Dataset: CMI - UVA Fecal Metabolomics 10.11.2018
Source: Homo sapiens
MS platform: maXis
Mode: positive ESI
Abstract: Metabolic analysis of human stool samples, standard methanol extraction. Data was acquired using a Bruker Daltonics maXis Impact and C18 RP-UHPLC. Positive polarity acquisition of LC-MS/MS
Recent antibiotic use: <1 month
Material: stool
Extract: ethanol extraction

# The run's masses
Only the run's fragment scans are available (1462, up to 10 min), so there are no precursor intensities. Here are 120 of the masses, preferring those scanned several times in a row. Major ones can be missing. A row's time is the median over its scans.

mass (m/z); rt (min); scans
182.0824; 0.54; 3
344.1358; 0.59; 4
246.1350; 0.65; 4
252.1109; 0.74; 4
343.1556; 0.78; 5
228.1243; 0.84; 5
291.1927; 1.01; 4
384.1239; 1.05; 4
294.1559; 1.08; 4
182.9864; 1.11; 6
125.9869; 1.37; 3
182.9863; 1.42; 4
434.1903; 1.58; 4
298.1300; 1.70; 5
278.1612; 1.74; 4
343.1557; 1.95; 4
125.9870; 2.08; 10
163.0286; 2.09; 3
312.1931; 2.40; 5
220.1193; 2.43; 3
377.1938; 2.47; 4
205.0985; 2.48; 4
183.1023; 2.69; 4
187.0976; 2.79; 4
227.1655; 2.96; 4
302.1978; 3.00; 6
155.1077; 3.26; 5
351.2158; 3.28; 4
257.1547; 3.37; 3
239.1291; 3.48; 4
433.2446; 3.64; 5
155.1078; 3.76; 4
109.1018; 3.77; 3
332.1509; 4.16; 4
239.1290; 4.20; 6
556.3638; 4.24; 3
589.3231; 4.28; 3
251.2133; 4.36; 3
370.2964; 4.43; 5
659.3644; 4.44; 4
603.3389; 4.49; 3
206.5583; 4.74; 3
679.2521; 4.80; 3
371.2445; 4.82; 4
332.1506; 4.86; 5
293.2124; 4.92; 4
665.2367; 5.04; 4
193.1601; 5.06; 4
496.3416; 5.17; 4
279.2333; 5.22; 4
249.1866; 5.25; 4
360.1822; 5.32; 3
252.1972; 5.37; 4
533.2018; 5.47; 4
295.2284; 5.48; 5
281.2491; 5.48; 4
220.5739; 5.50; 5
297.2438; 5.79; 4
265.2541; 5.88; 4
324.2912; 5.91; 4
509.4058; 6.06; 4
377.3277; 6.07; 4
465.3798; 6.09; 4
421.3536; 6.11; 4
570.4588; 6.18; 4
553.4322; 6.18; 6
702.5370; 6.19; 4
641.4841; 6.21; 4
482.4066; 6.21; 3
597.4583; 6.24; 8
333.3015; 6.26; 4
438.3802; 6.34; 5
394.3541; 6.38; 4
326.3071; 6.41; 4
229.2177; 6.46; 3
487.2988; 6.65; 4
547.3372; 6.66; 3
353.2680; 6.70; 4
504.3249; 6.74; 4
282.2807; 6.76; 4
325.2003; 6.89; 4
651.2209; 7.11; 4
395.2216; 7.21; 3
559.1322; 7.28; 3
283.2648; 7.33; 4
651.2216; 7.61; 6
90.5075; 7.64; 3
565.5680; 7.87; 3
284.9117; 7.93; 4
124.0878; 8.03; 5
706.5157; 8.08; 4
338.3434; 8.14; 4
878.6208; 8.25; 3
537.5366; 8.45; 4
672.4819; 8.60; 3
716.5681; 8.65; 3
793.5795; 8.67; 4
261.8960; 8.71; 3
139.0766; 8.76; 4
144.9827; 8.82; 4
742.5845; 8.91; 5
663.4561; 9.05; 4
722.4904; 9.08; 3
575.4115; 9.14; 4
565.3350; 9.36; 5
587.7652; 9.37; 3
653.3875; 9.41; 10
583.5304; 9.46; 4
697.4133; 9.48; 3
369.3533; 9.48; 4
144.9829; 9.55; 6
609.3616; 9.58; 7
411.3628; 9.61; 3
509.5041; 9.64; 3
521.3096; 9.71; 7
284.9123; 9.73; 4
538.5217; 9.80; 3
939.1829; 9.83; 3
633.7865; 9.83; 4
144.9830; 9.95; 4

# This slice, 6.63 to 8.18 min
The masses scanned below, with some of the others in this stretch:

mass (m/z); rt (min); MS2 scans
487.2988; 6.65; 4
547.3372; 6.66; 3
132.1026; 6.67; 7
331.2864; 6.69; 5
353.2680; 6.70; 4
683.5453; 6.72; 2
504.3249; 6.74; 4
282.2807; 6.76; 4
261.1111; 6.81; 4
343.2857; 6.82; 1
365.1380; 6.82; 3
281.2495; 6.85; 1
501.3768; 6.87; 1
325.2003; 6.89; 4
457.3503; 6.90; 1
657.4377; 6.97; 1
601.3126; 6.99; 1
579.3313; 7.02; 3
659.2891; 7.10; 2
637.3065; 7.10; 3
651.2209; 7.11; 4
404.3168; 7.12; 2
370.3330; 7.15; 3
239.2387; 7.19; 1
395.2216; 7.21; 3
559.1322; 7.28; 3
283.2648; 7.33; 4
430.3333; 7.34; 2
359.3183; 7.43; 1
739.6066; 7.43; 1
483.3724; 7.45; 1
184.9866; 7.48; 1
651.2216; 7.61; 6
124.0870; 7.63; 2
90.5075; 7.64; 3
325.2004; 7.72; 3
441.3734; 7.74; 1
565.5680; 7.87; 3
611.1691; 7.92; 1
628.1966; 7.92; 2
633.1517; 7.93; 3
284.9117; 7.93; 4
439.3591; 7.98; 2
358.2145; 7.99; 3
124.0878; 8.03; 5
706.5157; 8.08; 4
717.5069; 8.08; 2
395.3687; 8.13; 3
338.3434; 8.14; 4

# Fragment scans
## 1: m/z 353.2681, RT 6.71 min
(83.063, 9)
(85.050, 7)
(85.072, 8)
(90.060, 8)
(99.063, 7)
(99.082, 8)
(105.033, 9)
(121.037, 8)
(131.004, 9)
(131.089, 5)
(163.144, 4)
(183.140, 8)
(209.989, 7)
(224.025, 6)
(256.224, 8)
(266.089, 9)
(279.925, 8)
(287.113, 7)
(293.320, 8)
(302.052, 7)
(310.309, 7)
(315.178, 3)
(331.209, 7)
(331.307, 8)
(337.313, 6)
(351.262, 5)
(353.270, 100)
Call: Ion formula C19H38NaO4+; adduct and structure open. Another ion of the same compound would help confirm this.

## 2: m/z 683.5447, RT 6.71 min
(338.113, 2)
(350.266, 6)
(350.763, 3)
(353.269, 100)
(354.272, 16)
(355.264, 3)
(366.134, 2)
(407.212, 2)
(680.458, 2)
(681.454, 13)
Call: Ion formula C38H76NaO8+; adduct and structure open.
Annotated peaks: 353.269 C19H38NaO4+

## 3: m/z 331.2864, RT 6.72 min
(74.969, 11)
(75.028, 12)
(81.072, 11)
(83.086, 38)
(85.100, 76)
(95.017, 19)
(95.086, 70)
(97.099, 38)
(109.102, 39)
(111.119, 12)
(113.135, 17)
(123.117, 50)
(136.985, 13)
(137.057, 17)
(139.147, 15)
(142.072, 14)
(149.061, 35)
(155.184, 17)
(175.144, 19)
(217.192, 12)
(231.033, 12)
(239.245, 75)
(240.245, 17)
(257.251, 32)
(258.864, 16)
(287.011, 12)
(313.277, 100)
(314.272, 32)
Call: Ion formula C19H39O4+; adduct and structure open.

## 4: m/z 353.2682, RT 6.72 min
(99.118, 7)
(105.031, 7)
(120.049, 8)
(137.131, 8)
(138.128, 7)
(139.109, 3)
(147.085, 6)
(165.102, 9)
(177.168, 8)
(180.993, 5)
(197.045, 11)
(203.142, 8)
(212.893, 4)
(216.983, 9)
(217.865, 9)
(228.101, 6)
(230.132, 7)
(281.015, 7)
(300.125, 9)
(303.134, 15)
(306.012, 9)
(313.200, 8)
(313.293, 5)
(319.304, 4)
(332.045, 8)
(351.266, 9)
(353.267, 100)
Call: Ion formula C19H38NaO4+; adduct and structure open. Another ion of the same compound would help confirm this.

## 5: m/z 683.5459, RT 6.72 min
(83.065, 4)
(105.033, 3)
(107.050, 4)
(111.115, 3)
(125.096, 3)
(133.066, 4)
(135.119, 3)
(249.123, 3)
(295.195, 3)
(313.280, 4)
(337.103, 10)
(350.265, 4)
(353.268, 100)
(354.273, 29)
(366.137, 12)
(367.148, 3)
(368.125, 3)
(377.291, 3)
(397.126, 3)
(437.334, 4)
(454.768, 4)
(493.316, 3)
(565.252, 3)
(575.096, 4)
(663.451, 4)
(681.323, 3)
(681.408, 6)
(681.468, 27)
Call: Ion formula C38H76NaO8+; adduct and structure open. This scan alone may not settle the call.
Annotated peaks: 353.268 C19H38NaO4+

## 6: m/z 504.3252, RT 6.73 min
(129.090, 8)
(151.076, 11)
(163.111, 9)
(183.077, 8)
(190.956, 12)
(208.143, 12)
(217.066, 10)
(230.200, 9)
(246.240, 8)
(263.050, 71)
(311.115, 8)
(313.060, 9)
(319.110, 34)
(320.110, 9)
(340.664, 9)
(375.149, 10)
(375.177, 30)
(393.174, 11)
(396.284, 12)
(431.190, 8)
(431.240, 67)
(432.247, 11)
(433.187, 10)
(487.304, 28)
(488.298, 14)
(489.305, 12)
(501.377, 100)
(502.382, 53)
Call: Ion formula probably C29H47NO4P+. Much of the strong signal is not assigned to this ion.

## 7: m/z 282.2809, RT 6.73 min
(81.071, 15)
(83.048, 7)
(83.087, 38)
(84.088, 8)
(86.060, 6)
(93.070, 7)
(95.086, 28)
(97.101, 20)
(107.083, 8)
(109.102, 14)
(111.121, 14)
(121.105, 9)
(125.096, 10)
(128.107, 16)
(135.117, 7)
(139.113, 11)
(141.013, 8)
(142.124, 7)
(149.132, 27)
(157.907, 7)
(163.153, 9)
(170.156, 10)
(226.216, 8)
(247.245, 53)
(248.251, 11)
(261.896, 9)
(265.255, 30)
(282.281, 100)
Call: Ion formula C18H36NO+; adduct and structure open.
Annotated peaks: 81.071 C6H9+ | 83.087 C6H11+ | 86.060 C4H8NO+ | 93.070 C7H9+ | 95.086 C7H11+ | 97.101 C7H13+ | 109.102 C8H13+ | 125.096 C8H13O+ | 128.107 C7H14NO+ | 135.117 C10H15+ | 139.113 C9H15O+ | 142.124 C8H16NO+ | 170.156 C10H20NO+ | 265.255 C18H33O+ (NH3 lost) | 282.281 C18H36NO+ precursor

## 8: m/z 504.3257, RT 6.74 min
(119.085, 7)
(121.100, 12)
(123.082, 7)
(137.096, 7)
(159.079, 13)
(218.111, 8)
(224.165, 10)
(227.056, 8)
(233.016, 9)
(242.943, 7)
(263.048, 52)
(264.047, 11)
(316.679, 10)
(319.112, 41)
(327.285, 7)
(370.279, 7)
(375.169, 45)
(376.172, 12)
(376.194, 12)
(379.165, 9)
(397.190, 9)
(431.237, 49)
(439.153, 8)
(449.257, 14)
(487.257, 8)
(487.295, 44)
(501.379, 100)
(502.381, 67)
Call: Ion formula probably C29H47NO4P+.

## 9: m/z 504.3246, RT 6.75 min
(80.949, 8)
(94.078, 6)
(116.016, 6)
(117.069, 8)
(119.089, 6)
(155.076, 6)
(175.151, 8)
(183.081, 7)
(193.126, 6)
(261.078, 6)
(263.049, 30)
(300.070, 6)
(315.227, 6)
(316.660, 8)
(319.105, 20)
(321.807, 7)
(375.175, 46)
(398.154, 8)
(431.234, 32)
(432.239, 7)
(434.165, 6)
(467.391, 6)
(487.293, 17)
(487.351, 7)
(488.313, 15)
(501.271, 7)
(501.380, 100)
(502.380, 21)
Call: Ion formula probably C29H47NO4P+. Another ion of the same compound would help confirm this. Much of the strong signal is not assigned to this ion.

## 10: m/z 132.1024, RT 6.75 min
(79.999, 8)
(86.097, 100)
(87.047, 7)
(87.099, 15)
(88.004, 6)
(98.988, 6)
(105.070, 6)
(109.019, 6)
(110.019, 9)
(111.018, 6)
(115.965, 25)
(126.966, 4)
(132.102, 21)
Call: Likely formula C6H13NO2 ([M+H]+, ion C6H14NO2+). Likely class: Carboxylic acids and derivatives. This scan alone may not settle the call.
Annotated peaks: 86.097 C5H12N+ (CH2O2 lost) | 132.102 C6H14NO2+ precursor
Structure candidates for C6H13NO2 [M+H]+, most likely first: Leucine, CC(C)CC(N)C(=O)O (0.47) | Isoleucine, CCC(C)C(N)C(=O)O (0.06) | not listed (0.47)

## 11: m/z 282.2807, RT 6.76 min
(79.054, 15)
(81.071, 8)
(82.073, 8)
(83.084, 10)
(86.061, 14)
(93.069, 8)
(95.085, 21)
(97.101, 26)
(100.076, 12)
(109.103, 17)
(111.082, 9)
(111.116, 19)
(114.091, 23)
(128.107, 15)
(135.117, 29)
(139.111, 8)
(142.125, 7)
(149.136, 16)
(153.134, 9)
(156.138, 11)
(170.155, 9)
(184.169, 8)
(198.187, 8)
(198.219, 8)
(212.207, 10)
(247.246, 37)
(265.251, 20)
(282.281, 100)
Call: Ion formula C18H36NO+; adduct and structure open. This scan alone may not settle the call.

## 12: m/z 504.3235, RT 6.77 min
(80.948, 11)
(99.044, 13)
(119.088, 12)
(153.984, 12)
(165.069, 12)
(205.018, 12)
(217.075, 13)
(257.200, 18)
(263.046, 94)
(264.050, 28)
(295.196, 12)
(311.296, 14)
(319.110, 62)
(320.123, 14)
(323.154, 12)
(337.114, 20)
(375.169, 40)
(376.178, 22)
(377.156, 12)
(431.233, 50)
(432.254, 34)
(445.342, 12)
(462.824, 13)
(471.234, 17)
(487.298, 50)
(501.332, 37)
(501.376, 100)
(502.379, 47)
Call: Precursor loses NH3 to 487.298. Formula: undetermined. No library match.

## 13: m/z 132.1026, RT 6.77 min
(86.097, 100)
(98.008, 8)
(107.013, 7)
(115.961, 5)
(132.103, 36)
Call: Likely formula C6H13NO2 ([M+H]+, ion C6H14NO2+). Likely class: Carboxylic acids and derivatives.
Annotated peaks: 86.097 C5H12N+ (CH2O2 lost) | 132.103 C6H14NO2+ precursor

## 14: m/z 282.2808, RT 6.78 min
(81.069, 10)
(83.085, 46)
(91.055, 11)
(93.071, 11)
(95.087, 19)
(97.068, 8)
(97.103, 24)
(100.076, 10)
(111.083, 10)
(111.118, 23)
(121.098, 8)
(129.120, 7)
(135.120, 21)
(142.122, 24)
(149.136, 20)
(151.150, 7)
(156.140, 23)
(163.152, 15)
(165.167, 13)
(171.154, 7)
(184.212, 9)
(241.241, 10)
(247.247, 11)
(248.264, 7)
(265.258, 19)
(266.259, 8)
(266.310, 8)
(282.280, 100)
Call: Ion formula C18H36NO+; adduct and structure open.

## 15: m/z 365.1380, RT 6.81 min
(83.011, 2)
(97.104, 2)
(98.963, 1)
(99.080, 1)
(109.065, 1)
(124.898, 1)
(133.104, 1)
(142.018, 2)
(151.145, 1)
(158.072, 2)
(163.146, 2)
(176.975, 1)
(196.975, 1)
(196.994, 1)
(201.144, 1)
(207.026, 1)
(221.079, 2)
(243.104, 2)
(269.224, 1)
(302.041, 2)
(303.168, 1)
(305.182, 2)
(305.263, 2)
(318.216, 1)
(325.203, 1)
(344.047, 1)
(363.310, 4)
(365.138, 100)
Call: Ion formula probably C20H22NaO5+. This scan alone may not settle the call.

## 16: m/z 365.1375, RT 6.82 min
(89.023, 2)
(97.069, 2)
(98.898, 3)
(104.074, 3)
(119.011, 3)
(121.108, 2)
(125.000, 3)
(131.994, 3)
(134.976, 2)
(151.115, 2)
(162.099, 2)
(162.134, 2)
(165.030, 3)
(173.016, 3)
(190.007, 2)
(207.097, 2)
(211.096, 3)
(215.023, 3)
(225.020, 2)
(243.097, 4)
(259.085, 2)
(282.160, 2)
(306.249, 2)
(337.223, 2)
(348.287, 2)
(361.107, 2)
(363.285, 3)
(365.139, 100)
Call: Ion formula probably C20H22NaO5+. This scan alone may not settle the call.

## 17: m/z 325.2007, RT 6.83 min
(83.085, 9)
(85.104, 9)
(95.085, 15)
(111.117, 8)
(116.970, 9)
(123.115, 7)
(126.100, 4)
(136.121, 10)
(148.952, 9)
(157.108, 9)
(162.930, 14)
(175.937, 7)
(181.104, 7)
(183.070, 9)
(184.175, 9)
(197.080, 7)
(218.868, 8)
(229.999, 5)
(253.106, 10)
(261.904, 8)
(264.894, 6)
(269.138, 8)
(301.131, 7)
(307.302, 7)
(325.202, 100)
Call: Ion formula probably C16H30NaO5+. This scan alone may not settle the call.

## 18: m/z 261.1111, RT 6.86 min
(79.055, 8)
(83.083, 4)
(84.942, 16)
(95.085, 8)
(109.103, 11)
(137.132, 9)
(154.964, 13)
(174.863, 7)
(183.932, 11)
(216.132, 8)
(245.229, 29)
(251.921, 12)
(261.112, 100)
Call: Ion formula probably C13H18NaO4+. This scan alone may not settle the call.

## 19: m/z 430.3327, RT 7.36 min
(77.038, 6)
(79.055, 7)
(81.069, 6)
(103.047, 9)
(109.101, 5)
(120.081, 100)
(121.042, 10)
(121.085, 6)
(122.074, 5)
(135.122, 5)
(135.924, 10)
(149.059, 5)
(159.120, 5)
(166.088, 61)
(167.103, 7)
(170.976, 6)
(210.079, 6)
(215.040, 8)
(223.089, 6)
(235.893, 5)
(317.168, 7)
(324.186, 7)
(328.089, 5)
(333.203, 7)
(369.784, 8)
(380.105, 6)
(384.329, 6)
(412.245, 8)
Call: Ion formula C27H44NO3+; adduct and structure open.
Annotated peaks: 79.055 C6H7+ | 109.101 C8H13+ | 120.081 C8H10N+ | 166.088 C9H12NO2+ | 384.329 C26H42NO+ (CH2O2 lost)

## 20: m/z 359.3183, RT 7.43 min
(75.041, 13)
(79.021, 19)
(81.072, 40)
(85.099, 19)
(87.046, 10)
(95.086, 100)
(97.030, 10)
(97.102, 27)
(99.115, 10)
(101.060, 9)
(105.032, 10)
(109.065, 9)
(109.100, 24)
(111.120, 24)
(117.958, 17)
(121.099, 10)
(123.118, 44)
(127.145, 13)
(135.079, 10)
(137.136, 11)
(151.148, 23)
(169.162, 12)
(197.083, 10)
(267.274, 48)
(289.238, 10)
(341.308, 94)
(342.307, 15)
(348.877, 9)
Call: Ion formula C21H43O4+; adduct and structure open.
Annotated peaks: 87.046 C4H7O2+ | 95.086 C7H11+ | 97.030 C5H5O2+ | 97.102 C7H13+ | 101.060 C5H9O2+ | 109.065 C7H9O+ | 123.118 C9H15+ | 151.148 C11H19+ | 289.238 C16H33O4+ (C5H10 lost) | 341.308 C21H41O3+ (H2O lost)

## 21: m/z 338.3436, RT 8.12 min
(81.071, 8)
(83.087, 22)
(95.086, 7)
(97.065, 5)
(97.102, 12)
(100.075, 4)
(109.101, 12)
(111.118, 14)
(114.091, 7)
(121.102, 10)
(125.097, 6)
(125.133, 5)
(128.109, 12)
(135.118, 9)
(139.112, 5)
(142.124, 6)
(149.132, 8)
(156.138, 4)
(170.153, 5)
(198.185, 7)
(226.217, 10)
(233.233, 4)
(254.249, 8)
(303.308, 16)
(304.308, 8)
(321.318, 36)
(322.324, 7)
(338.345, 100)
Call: Likely formula C22H43NO ([M+H]+, ion C22H44NO+). Likely class: Fatty Acyls.
Annotated peaks: 81.071 C6H9+ | 83.087 C6H11+ | 95.086 C7H11+ | 97.065 C6H9O+ | 97.102 C7H13+ | 100.075 C5H10NO+ | 111.118 C8H15+ | 121.102 C9H13+ | 125.097 C8H13O+ | 125.133 C9H17+ | 135.118 C10H15+ | 139.112 C9H15O+ | 142.124 C8H16NO+ | 156.138 C9H18NO+ | 226.217 C14H28NO+ | 254.249 C16H32NO+ (C6H12 lost) | 303.308 C22H39+ (H2O + NH3 lost) | 321.318 C22H41O+ (NH3 lost) | 338.345 C22H44NO+ precursor

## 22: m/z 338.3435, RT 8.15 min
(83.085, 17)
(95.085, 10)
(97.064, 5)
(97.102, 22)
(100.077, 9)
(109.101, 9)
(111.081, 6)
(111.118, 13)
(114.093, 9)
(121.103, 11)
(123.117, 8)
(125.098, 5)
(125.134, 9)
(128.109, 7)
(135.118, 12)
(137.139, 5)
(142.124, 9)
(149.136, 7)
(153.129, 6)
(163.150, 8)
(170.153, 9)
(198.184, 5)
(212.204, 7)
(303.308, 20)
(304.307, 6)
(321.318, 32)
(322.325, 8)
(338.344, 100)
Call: Likely formula C22H43NO ([M+H]+, ion C22H44NO+). Likely class: Fatty Acyls.
Annotated peaks: 83.085 C6H11+ | 95.085 C7H11+ | 97.102 C7H13+ | 100.077 C5H10NO+ | 109.101 C8H13+ | 111.081 C7H11O+ | 111.118 C8H15+ | 114.093 C6H12NO+ | 121.103 C9H13+ | 123.117 C9H15+ | 125.098 C8H13O+ | 125.134 C9H17+ | 128.109 C7H14NO+ | 135.118 C10H15+ | 142.124 C8H16NO+ | 163.150 C12H19+ | 321.318 C22H41O+ (NH3 lost) | 338.344 C22H44NO+ precursor

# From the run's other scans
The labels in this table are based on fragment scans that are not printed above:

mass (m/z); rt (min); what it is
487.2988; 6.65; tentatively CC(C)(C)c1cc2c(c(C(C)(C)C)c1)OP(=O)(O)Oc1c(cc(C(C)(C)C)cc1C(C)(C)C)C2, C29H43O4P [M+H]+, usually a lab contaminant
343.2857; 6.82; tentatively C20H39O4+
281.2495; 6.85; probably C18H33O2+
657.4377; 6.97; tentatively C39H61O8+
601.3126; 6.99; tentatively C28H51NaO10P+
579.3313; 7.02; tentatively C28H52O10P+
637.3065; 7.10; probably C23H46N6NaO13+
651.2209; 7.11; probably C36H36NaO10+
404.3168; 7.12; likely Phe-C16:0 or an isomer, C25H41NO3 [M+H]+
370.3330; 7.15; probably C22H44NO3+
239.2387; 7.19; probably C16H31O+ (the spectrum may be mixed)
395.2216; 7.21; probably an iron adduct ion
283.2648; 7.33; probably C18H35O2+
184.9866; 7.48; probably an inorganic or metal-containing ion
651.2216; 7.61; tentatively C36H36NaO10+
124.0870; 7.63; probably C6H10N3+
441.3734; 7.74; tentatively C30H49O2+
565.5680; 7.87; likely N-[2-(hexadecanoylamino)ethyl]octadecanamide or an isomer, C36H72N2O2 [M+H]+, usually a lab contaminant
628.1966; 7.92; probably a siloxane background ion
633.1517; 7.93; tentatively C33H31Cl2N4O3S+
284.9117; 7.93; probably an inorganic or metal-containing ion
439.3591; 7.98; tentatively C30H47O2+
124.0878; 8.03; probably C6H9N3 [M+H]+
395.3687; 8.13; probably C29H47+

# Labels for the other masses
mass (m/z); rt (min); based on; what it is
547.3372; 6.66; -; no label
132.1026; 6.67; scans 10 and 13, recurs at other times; probably C6H13NO2 [M+H]+ (perhaps background, or a peak's tail)
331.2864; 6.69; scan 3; probably C19H39O4+
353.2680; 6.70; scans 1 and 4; probably C19H38NaO4+
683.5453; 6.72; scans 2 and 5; C38H76NaO8+
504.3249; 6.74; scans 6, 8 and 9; tentatively C29H47NO4P+ (the spectrum may be mixed)
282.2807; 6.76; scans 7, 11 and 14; C18H36NO+
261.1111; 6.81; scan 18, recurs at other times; tentatively C13H18NaO4+ (perhaps background, or a peak's tail)
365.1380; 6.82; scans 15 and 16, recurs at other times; tentatively C20H22NaO5+ (perhaps background, or a peak's tail)
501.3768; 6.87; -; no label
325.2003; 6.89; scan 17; tentatively C16H30NaO5+
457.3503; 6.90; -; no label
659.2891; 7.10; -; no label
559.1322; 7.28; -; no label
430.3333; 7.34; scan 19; C27H44NO3+
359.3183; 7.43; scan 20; C21H43O4+
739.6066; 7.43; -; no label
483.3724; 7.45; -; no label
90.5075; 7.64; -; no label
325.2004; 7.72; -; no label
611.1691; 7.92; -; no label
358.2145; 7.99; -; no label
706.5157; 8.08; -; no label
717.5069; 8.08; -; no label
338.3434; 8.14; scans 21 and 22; probably C22H43NO [M+H]+